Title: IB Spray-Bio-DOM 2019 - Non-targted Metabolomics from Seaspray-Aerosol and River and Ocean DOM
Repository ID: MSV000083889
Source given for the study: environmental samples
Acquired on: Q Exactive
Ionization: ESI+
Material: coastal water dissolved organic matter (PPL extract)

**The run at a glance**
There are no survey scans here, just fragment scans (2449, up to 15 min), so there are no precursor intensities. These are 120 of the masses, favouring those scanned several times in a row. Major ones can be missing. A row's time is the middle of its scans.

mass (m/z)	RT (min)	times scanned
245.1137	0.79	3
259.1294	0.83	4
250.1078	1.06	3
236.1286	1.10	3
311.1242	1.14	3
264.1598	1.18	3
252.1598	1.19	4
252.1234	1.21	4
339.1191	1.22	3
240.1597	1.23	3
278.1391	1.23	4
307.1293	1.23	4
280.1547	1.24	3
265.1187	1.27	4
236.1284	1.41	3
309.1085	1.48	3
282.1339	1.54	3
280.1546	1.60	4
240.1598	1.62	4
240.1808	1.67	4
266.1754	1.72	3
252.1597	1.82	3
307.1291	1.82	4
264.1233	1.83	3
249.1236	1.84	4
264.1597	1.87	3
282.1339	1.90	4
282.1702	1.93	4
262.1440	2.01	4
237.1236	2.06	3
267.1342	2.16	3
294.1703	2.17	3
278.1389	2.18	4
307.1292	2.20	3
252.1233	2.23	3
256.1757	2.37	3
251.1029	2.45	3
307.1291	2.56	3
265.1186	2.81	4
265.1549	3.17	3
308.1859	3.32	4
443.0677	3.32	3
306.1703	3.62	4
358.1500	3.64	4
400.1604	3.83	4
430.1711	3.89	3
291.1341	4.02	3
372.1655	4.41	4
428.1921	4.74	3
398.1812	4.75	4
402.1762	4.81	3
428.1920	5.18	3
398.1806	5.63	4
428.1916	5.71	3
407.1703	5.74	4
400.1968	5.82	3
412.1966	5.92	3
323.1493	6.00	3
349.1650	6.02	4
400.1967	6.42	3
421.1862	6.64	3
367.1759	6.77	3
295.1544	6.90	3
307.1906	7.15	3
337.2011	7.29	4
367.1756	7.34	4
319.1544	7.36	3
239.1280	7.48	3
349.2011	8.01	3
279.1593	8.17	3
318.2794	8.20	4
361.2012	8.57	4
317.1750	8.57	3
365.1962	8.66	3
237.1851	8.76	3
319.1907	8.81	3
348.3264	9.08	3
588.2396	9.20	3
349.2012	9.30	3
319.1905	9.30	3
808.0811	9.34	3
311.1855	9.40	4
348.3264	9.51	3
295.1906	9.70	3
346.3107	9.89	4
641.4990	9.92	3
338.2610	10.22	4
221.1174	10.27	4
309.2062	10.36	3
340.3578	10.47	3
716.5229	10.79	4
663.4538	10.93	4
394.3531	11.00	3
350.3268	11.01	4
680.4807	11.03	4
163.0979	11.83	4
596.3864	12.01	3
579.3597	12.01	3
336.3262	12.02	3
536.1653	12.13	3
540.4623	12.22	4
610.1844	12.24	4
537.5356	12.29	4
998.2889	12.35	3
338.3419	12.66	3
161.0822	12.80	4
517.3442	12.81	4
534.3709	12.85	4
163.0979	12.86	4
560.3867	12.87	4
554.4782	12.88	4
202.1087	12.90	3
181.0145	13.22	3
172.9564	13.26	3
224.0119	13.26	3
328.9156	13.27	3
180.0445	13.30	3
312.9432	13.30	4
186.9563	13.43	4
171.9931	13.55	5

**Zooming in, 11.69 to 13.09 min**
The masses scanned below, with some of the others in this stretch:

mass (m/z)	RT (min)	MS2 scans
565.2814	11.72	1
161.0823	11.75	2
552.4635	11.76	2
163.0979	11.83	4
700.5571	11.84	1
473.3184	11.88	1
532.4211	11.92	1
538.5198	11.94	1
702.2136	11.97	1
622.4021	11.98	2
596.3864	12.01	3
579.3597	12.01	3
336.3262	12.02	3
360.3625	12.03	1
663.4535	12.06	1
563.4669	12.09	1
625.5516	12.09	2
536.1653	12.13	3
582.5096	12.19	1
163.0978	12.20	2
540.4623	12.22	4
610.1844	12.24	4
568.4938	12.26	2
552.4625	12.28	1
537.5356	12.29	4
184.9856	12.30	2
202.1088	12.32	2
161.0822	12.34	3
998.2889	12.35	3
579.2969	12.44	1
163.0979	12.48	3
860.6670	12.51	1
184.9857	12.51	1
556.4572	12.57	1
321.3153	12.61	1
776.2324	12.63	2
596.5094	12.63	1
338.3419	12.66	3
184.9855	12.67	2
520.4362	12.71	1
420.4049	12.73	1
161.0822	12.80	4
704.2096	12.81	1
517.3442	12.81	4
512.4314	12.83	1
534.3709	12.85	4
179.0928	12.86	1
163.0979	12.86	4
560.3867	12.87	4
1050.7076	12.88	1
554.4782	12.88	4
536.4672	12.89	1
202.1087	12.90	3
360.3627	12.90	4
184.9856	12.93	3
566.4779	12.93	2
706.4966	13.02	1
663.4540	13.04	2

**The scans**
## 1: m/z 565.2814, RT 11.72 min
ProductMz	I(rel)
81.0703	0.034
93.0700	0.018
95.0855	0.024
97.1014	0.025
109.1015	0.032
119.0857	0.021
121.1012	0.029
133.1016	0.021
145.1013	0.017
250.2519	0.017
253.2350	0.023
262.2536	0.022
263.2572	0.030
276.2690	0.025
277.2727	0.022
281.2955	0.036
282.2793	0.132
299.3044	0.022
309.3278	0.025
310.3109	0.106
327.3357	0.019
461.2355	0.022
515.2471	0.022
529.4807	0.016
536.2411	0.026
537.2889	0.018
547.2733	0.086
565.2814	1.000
The ion is C34H37N4O4+. This scan alone may not settle the call.

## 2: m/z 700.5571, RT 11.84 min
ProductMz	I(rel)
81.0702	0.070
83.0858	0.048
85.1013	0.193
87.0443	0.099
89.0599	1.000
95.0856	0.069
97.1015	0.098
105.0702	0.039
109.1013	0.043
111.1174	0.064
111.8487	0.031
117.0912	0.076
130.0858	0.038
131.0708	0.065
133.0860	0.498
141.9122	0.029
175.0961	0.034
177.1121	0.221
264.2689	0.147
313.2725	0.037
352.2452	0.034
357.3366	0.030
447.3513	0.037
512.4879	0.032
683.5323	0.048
Peaks explained: 133.0860 C6H13O3+, 89.0599 C4H9O2+. Likely formula C36H74O11 ([M+NH4]+, ion C36H78NO11+). Confidence 0.94. Likely class: Organooxygen compounds.
Possible structures for C36H74O11 [M+NH4]+ (probability):
  CCCCCCCCCCCCCCCCOCCOCCOCCOCCOCCOCCOCCOCCOCCOCCO 50%
  other 50%

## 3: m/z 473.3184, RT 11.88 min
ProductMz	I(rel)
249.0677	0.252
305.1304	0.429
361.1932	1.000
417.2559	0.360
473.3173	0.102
Likely formula C29H45O3P ([M+H]+, ion C29H46O3P+). Confidence 0.92. Likely class: Benzene and substituted derivatives.
Possible structures for C29H45O3P [M+H]+ (probability):
  CC(C)(C)c1ccc(OP(C)(=O)Oc2ccc(C(C)(C)C)cc2C(C)(C)C)c(C(C)(C)C)c1 25%
  bis(2,4-ditert-butylphenyl) methyl phosphite, COP(Oc1ccc(C(C)(C)C)cc1C(C)(C)C)Oc1ccc(C(C)(C)C)cc1C(C)(C)C 14%
  Cc1cc(C(C)(C)C)c(OP(O)Oc2ccc(C(C)(C)C)cc2C(C)(C)C)c(C(C)(C)C)c1 11%
  other 50%

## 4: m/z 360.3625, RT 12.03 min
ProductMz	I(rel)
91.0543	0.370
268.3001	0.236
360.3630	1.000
Cetalkonium, CCCCCCCCCCCCCCCC[N+](C)(C)Cc1ccccc1 or a close isomer (C25H46N, [M]+). Confidence 0.97. Likely class: Benzene and substituted derivatives.

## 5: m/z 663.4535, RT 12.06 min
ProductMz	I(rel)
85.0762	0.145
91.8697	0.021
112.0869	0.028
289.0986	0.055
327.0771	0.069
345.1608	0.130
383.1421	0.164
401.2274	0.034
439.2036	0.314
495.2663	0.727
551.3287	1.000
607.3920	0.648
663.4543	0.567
Peaks explained: 607.3920 C38H56O4P+, 551.3287 C34H48O4P+, 495.2663 C30H40O4P+, 439.2036 C26H32O4P+, 383.1421 C22H24O4P+. Neutral formula C42H63O4P ([M+H]+); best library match Tris(2,4-di-tert-butylphenyl)phosphate, SMILES CC(C)(C)c1ccc(OP(=O)(Oc2ccc(C(C)(C)C)cc2C(C)(C)C)Oc2ccc(C(C)(C)C)cc2C(C)(C)C)c(C(C)(C)C)c1.

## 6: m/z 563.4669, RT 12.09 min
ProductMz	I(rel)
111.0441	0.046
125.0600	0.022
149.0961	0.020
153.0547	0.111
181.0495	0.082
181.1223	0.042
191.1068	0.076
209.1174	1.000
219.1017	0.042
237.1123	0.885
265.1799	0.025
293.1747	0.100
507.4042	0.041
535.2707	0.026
Fragments: 237.1123 C13H17O4+, 209.1174 C12H17O3+, 153.0547 C8H9O3+. Likely formula C35H62O5 ([M+H]+, ion C35H63O5+). Confidence 0.97.

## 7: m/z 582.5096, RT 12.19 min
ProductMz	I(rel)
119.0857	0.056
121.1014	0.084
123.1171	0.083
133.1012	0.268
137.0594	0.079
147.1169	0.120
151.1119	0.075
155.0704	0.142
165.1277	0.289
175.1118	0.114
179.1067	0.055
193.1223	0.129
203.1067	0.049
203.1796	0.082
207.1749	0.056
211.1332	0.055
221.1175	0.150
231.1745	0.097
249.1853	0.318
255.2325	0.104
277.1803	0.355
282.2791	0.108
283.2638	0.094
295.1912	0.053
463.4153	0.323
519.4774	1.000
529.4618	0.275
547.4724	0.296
Fragment formulas: 547.4724 C35H63O4+, 519.4774 C34H63O3+, 463.4153 C30H55O3+, 277.1803 C17H25O3+, 249.1853 C16H25O2+, 165.1277 C11H17O+. Likely formula C35H64O5 ([M+NH4]+, ion C35H68NO5+). Confidence 0.87.

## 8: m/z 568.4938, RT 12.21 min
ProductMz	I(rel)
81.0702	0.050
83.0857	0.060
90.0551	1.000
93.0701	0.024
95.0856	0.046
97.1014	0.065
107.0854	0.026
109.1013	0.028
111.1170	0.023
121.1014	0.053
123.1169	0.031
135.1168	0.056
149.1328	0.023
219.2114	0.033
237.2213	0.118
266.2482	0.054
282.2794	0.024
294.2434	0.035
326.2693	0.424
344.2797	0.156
Fragments: 344.2797 C19H38NO4+, 326.2693 C19H36NO3+, 237.2213 C16H29O+, 97.1014 C7H13+, 90.0551 C3H8NO2+, 83.0857 C6H11+. The ion is C34H66NO5+. Confidence 1.00. Likely class: Carboxylic acids and derivatives.

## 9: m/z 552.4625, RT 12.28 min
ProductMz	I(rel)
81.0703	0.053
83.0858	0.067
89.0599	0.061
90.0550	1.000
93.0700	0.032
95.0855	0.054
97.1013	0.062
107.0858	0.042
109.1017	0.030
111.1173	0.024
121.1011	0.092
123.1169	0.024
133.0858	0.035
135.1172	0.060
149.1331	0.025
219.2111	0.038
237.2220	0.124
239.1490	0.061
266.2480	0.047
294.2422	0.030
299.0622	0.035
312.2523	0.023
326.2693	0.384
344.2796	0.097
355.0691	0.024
The ion is C33H62NO5+. Confidence 0.98. Likely class: Carboxylic acids and derivatives.

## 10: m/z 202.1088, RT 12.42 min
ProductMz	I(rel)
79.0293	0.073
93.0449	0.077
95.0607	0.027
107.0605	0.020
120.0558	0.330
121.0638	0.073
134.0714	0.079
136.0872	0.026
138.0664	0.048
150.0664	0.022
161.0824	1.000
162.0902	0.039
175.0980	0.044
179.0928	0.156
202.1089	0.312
The ion is C10H12N5+. Confidence 0.99.

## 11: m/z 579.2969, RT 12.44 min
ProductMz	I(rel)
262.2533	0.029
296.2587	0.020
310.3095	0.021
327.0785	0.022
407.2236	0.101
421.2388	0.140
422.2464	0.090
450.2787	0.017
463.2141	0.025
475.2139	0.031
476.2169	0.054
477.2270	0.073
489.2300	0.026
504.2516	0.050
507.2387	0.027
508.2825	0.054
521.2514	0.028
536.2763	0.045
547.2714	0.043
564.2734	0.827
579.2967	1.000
Assigned product ions: 547.2714 C34H35N4O3+, 407.2236 C27H27N4+. Likely formula C35H38N4O4 ([M+H]+, ion C35H39N4O4+). Confidence 0.95.
Possible structures for C35H38N4O4 [M+H]+ (probability):
  CCC1=C(C)C2=NC1=CC1=C(C)C3=C(O)CC(=C4NC(=C(C)C5=NC(=C2)C(C(C)=O)=C5C)C(C)C4CCC(=O)OC)C3=N1 13%
  CCC(O)=C1C2=NC(=C1C)C=C1NC(=C3CC(=O)C4=C(C)C(=CC5=NC(=C2)C(C)=C5CC)N=C34)C(CCC(=O)OC)C1C 6%
  other 81%

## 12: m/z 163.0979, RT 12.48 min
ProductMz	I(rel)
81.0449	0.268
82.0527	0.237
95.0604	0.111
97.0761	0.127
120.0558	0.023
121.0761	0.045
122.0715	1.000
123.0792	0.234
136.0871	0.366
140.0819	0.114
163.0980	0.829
The ion is C8H11N4+. Confidence 1.00.

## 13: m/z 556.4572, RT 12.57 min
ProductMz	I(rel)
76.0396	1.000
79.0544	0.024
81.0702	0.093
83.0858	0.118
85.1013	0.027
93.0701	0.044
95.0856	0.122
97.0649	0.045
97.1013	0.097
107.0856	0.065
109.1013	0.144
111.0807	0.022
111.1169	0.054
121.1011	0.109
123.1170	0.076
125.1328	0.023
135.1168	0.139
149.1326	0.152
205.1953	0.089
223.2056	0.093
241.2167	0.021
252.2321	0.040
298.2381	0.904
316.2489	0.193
The ion is C32H62NO6+. Confidence 1.00.

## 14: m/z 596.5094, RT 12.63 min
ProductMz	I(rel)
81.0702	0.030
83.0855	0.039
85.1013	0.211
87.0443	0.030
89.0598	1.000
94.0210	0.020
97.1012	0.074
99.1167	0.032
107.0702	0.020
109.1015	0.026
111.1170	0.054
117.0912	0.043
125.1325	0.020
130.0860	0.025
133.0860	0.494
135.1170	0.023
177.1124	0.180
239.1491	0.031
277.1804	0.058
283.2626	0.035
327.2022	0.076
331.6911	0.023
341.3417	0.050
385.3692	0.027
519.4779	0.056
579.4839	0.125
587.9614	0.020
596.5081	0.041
Likely formula C32H66O8 ([M+NH4]+, ion C32H70NO8+). Confidence 0.95. Likely class: Organooxygen compounds.
Possible structures for C32H66O8 [M+NH4]+ (probability):
  CCCCCCCCCCCCCCCCCCOCCOCCOCCOCCOCCOCCOCCO 51%
  other 49%

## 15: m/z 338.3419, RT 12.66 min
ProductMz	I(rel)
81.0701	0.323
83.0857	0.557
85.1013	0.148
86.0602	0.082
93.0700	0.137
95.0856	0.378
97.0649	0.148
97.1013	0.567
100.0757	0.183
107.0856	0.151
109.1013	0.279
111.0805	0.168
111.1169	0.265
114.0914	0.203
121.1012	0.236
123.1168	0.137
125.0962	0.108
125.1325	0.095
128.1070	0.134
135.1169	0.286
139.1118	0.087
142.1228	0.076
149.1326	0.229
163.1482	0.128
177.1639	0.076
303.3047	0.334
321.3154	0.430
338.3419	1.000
The ion is C22H44NO+. Confidence 1.00. Likely class: Fatty Acyls. May be an in-source fragment.

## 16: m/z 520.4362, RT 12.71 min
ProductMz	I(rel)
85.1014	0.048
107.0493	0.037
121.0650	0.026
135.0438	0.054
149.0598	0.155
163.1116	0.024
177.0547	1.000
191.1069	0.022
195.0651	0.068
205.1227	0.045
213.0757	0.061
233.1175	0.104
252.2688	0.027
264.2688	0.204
The ion is C32H58NO4+. Confidence 0.99.

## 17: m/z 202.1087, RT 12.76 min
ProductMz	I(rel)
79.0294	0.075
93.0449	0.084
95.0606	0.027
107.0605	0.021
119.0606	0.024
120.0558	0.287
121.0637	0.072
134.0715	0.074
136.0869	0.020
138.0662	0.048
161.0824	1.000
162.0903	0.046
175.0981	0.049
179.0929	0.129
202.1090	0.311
The ion is C10H12N5+. Confidence 0.99.

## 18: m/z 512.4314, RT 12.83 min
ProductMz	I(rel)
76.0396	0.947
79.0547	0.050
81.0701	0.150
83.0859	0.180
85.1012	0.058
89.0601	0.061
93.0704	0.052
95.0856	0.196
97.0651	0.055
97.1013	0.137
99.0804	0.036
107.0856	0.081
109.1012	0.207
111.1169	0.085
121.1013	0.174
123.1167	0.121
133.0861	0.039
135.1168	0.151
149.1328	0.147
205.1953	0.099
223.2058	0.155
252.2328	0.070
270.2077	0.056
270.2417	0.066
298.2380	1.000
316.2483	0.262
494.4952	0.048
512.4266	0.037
The ion is C30H58NO5+. Confidence 1.00. Likely class: Carboxylic acids and derivatives.

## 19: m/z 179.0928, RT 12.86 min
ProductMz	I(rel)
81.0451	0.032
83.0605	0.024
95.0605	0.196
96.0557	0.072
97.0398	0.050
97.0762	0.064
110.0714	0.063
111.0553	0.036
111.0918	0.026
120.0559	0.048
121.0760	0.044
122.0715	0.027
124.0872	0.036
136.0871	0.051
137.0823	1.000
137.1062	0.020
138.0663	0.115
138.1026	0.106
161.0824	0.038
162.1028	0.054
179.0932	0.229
The ion is C8H11N4O+. Confidence 0.96.

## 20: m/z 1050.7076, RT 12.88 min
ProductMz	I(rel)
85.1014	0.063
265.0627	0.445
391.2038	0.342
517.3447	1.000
Best ion formula, uncertain: C62H102NO8P2+. Another ion of the same compound would help confirm this. Confidence 0.86.

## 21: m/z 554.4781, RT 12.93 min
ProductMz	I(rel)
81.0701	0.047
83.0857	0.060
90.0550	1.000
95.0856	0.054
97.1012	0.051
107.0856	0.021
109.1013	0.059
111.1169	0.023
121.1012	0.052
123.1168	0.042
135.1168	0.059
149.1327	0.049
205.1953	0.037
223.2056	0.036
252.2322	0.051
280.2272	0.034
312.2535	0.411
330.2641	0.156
Assigned product ions: 330.2641 C18H36NO4+, 312.2535 C18H34NO3+, 90.0550 C3H8NO2+. The ion is C33H64NO5+. Confidence 1.00. Likely class: Carboxylic acids and derivatives.

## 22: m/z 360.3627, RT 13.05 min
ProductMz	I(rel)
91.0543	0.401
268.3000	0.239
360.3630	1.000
Cetalkonium, CCCCCCCCCCCCCCCC[N+](C)(C)Cc1ccccc1 or a close isomer (C25H46N, [M]+). Confidence 0.97. Likely class: Benzene and substituted derivatives.

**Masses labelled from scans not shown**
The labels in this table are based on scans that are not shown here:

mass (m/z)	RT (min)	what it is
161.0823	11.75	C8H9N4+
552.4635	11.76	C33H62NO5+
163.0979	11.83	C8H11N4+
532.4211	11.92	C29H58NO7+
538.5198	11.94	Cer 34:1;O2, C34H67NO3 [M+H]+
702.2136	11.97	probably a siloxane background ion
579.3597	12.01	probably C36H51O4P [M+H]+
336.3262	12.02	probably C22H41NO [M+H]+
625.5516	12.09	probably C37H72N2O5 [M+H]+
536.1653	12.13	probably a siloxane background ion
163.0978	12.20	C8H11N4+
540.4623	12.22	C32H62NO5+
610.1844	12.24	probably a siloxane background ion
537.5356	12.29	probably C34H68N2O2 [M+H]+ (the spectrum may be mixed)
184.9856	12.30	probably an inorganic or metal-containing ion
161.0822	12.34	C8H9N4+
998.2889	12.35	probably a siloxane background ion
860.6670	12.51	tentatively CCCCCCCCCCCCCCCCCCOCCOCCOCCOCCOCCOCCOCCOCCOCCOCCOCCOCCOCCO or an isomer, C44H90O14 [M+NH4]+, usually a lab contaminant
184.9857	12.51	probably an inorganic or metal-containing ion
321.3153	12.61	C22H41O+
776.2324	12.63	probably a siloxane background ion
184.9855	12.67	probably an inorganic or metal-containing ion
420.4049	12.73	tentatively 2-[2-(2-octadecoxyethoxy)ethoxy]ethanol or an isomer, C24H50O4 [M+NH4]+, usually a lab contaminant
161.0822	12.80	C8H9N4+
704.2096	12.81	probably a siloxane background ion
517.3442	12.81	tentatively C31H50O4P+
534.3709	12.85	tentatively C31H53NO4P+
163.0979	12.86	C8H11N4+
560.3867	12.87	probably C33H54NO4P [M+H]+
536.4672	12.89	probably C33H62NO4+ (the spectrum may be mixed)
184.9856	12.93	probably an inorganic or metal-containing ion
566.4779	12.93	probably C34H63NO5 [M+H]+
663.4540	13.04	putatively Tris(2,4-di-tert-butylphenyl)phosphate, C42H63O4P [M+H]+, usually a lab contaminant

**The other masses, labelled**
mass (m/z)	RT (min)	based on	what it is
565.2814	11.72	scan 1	probably C34H37N4O4+
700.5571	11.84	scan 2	probably C36H74O11 [M+NH4]+
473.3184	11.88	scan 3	probably C29H45O3P [M+H]+
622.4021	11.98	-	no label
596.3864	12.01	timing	probably [M+NH4]+ of the molecule that gives 579.3597 (C36H51O4P)
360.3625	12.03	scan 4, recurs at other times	Cetalkonium or an isomer, C25H46N [M]+, usually a lab contaminant (perhaps background, or a peak's tail)
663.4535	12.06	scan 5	putatively Tris(2,4-di-tert-butylphenyl)phosphate, C42H63O4P [M+H]+, usually a lab contaminant
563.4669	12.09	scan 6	probably C35H62O5 [M+H]+
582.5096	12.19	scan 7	probably C35H64O5 [M+NH4]+
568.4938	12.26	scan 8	C34H66NO5+
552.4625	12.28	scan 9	C33H62NO5+
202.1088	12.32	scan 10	C10H12N5+
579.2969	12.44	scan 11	probably C35H38N4O4 [M+H]+
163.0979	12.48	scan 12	C8H11N4+
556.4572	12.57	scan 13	C32H62NO6+
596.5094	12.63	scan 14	probably C32H66O8 [M+NH4]+, in a PEG-type series, so probably a contaminant
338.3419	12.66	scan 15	C22H44NO+
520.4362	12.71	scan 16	C32H58NO4+
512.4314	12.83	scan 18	C30H58NO5+
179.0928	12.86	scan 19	C8H11N4O+
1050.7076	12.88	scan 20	tentatively C62H102NO8P2+
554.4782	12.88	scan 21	C33H64NO5+
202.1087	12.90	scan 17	C10H12N5+
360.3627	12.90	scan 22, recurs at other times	Cetalkonium or an isomer, C25H46N [M]+, usually a lab contaminant (perhaps background, or a peak's tail)
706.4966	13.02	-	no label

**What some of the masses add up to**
- At 12.01 min, 2 masses probably come from one molecule, C36H51O4P: 579.3597 [M+H]+ and 596.3864 [M+NH4]+.